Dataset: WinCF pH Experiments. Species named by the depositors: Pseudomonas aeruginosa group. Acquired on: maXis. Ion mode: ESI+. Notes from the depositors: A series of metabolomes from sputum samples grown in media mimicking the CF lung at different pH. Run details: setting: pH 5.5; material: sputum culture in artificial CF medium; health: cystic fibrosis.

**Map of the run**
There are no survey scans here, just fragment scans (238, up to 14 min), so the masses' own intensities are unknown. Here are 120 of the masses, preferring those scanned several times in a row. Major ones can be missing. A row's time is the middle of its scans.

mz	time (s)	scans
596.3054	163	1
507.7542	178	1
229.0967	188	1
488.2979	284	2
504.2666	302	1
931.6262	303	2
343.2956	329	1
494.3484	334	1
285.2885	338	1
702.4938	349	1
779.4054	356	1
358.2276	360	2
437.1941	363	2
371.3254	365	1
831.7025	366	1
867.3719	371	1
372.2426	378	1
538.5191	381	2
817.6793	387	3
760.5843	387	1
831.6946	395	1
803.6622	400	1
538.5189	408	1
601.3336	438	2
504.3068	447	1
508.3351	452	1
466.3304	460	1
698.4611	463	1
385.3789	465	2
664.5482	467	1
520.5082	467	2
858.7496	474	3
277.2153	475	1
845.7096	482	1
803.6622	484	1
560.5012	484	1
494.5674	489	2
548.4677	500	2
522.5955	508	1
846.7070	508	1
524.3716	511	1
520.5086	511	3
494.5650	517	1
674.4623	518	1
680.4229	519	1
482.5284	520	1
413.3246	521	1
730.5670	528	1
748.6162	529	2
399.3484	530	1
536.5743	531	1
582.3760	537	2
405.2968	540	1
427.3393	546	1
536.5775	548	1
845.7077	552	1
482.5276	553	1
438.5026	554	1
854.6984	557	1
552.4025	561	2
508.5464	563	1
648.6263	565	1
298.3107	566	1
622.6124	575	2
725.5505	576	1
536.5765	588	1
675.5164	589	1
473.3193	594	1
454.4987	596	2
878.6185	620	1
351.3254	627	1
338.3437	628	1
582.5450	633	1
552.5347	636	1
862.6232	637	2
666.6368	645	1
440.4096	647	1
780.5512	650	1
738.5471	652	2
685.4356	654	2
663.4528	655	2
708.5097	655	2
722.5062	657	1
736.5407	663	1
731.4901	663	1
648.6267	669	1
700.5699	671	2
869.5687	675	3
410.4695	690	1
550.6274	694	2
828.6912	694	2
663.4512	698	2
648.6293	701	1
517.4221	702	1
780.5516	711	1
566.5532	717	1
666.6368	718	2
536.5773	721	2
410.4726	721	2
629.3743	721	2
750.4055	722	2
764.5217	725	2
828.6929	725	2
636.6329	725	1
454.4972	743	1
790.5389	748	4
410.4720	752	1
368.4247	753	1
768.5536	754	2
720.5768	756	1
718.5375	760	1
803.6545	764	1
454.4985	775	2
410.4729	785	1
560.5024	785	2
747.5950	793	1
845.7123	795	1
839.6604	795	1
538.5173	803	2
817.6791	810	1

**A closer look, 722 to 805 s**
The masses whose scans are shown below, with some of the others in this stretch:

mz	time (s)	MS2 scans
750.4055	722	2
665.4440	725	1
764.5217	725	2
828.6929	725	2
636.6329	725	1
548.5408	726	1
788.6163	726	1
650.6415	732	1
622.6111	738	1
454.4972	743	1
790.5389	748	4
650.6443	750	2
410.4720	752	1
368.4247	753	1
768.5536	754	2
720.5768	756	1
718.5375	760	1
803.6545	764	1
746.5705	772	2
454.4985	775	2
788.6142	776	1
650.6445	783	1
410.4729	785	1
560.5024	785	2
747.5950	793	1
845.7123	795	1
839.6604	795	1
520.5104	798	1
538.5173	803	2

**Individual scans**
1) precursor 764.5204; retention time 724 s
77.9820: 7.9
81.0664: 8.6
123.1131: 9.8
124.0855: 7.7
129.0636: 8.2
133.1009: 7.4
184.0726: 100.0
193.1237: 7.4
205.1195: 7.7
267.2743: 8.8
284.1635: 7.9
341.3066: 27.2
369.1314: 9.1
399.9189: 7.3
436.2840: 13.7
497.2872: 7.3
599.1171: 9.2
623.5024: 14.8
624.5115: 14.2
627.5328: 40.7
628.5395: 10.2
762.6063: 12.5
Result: Assigned ions: 627.5328 C41H71O4+, 624.5115 C37H71NO4P+, 436.2840 C21H43NO6P+, 133.1009 C10H13+. Tentative composition C43H75NO8P+.

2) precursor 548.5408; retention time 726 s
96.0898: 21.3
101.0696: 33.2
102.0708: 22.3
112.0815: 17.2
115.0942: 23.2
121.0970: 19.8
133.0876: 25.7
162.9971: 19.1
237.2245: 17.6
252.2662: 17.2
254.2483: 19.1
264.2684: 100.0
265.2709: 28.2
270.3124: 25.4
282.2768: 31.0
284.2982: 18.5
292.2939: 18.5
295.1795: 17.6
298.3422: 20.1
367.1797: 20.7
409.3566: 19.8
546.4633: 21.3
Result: Assigned product ions: 264.2684 C18H34N+, 254.2483 C16H32NO+. Fragments are those of a ceramide. Mass fits Cer 18:1;O2/18:0, C36H71NO3, as [M+H-H2O]+.

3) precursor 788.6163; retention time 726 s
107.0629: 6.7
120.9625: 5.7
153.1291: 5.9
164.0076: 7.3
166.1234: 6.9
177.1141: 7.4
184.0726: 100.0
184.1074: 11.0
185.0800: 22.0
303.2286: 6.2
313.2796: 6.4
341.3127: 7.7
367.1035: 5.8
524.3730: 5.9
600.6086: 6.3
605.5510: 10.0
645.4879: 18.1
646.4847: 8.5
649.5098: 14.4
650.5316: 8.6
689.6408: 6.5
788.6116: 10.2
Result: Assigned ions: 645.4879 C36H70O7P+, 185.0800 C9H13O4+. [M+H]+ of PC 36:1, C44H86NO8P (rule-based lipid annotation).

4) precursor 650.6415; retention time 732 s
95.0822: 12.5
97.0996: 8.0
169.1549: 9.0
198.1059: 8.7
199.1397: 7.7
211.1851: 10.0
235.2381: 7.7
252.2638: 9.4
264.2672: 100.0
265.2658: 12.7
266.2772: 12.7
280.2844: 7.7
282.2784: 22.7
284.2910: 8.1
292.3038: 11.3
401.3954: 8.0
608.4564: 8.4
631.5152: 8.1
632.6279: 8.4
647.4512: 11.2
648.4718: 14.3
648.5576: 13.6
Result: Assigned product ions: 282.2784 C18H36NO+, 264.2672 C18H34N+. Cer 18:1;O2/24:0, C42H83NO3, [M+H]+; ceramide by its class-specific fragments.

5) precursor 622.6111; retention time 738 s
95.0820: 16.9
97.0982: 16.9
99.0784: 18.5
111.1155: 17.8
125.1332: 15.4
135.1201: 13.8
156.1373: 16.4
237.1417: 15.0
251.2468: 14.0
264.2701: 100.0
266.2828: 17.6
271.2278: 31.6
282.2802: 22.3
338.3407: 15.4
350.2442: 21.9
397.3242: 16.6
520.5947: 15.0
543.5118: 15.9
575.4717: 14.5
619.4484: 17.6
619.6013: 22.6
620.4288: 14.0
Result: Fragments: 282.2802 C18H36NO+, 271.2278 C16H31O3+, 266.2828 C18H36N+. ceramide; Cer 18:1;O2/22:0; C40H79NO3; [M+H]+.

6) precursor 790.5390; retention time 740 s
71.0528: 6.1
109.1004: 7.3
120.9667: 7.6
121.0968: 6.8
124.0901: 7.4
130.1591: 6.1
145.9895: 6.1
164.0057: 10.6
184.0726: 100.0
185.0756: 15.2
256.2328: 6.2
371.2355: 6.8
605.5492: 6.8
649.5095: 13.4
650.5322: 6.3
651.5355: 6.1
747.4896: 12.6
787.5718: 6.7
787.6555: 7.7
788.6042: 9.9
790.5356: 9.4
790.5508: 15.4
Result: Peaks explained: 651.5355 C43H71O4+, 605.5492 C39H73O4+, 130.1591 C8H20N+, 109.1004 C8H13+. Composition C45H77NO8P+; not identified further. Likely class: Glycerophospholipids.

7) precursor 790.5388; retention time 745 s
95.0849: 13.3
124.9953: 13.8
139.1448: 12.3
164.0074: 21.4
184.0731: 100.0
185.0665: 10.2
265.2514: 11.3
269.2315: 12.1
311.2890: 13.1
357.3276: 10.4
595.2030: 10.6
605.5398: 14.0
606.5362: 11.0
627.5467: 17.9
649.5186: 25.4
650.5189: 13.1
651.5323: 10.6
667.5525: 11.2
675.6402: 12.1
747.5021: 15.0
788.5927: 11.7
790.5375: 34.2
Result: Fragments: 651.5323 C43H71O4+, 265.2514 C18H33O+, 95.0849 C7H11+. Tentative composition C45H77NO8P+. Likely class: Glycerophospholipids.

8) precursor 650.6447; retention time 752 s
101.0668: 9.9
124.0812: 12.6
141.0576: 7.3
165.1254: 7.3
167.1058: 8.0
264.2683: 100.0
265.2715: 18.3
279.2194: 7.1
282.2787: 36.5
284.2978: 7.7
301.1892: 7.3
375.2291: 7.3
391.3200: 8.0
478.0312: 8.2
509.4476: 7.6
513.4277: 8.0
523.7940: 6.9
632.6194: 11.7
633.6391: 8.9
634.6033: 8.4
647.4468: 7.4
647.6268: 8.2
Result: Assigned product ions: 282.2787 C18H36NO+, 264.2683 C18H34N+, 167.1058 C10H15O2+. Cer 18:1;O2/24:0, C42H83NO3, [M+H]+; ceramide by its class-specific fragments.

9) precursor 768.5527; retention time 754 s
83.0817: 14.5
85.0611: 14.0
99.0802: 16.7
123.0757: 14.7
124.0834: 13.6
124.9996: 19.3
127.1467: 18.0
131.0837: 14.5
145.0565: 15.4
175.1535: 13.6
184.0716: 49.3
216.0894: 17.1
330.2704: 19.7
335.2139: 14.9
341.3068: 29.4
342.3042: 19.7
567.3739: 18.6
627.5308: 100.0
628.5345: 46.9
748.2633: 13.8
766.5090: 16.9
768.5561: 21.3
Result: Composition C43H79NO8P+; not identified further. Likely class: Glycerophospholipids.

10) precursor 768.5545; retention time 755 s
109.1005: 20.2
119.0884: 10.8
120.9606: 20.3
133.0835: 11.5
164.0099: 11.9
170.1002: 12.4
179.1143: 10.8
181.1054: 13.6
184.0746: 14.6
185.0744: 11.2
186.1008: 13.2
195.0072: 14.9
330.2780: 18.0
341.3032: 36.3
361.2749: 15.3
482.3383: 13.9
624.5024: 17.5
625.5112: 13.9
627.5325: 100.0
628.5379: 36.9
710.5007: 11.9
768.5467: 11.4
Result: Assigned product ions: 627.5325 C41H71O4+, 482.3383 C27H49NO4P+, 361.2749 C23H37O3+, 341.3032 C21H41O3+, 330.2780 C22H36NO+, 109.1005 C8H13+. Composition C43H79NO8P+; not identified further.

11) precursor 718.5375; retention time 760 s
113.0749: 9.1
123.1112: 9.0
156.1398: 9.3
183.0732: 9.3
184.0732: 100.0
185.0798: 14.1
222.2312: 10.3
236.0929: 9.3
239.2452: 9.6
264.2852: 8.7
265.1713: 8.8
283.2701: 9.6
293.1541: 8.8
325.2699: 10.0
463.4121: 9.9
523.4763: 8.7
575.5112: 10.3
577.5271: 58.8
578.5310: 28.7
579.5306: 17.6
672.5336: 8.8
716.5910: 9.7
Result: Fragments: 463.4121 C30H55O3+, 293.1541 C20H21O2+, 236.0929 C12H14NO4+, 185.0798 C9H13O4+. phosphatidylcholine; PC 31:1; C39H76NO8P; [M+H]+.

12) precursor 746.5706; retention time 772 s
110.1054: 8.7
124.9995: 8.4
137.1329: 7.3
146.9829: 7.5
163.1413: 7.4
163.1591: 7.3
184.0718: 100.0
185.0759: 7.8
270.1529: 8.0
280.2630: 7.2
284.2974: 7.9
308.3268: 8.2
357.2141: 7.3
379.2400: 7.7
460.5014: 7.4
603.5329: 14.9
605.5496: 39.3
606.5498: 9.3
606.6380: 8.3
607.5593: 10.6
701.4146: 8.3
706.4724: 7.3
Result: Fragment formulas: 605.5496 C39H73O4+, 603.5329 C39H71O4+, 280.2630 C18H34NO+, 137.1329 C10H17+, 124.9995 C2H6O4P+. Composition C41H81NO8P+; not identified further. Likely class: Glycerophospholipids.

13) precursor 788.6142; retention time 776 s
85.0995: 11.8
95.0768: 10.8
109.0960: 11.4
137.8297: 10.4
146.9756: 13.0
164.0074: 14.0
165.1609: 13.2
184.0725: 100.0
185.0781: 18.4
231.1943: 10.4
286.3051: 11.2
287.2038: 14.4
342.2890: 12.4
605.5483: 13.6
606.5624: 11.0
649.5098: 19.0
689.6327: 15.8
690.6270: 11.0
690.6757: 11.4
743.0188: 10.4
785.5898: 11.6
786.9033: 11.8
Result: Fragment formulas: 606.5624 C42H72NO+, 605.5483 C39H73O4+, 231.1943 C13H27O3+. Level 3: PC 36:1 | C44H86NO8P | [M+H]+.

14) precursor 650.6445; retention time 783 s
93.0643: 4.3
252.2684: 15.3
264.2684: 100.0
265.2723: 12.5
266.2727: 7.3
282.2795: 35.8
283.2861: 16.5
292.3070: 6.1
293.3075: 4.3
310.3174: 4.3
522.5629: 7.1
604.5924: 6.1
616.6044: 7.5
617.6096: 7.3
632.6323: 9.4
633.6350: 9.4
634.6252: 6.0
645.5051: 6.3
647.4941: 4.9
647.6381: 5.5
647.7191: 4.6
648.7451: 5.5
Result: Assigned product ions: 282.2795 C18H36NO+, 264.2684 C18H34N+. Cer 18:1;O2/24:0, C42H83NO3, [M+H]+; ceramide by its class-specific fragments.

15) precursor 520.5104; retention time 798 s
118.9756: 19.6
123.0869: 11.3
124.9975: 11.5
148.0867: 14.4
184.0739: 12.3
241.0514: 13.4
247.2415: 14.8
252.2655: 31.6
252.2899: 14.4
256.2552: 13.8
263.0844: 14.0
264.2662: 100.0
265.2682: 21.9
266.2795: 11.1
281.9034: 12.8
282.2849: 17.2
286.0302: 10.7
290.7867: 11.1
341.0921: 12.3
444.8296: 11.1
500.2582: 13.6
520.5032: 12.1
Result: Fragments are those of a ceramide. Mass fits Cer 18:1;O2/16:0, C34H67NO3, as [M+H-H2O]+.

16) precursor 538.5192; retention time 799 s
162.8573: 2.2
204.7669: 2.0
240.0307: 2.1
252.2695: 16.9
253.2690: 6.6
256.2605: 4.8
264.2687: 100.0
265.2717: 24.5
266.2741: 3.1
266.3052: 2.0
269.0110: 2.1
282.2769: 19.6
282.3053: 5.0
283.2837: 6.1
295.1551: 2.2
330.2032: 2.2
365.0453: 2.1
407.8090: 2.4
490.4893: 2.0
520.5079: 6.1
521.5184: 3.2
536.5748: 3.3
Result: Appears at about the same time as scan 15, and the two masses fit one molecule, C34H67NO3, as [M+H-H2O]+ there and [M+H]+ here. Fragment formulas: 282.2769 C18H36NO+, 264.2687 C18H34N+, 252.2695 C17H34N+. Cer 18:1;O2/16:0, C34H67NO3, [M+H]+; ceramide by its class-specific fragments.

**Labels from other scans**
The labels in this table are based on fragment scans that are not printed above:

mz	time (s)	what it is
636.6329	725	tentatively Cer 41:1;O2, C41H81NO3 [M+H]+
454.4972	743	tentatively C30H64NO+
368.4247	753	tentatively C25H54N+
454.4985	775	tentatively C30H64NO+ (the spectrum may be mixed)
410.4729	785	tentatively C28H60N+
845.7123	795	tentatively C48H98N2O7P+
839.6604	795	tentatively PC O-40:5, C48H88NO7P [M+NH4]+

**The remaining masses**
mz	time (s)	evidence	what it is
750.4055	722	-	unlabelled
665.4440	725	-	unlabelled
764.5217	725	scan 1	tentatively C43H75NO8P+
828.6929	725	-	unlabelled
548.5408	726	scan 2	Cer 18:1;O2/18:0, C36H71NO3 [M+H-H2O]+
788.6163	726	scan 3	PC 36:1, C44H86NO8P [M+H]+
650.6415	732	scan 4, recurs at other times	Cer 18:1;O2/24:0, C42H83NO3 [M+H]+ (perhaps background, or a peak's tail)
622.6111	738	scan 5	Cer 18:1;O2/22:0, C40H79NO3 [M+H]+
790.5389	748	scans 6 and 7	C45H77NO8P+
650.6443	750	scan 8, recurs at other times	Cer 18:1;O2/24:0, C42H83NO3 [M+H]+ (perhaps background, or a peak's tail)
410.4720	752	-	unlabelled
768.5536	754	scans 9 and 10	C43H79NO8P+
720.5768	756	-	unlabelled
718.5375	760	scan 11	PC 31:1, C39H76NO8P [M+H]+
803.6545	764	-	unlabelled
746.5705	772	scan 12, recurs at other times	C41H81NO8P+ (perhaps background, or a peak's tail)
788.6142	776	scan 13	PC 36:1, C44H86NO8P [M+H]+
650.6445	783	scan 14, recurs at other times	Cer 18:1;O2/24:0, C42H83NO3 [M+H]+ (perhaps background, or a peak's tail)
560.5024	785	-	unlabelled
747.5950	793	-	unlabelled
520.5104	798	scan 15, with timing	probably [M+H-H2O]+ of the molecule that gives 538.5173 (Cer 18:1;O2/16:0)
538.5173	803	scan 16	Cer 18:1;O2/16:0, C34H67NO3 [M+H]+

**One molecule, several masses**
- At 803 s, 2 masses probably come from one molecule, Cer 18:1;O2/16:0 (C34H67NO3): 538.5173 [M+H]+ and 520.5104 [M+H-H2O]+.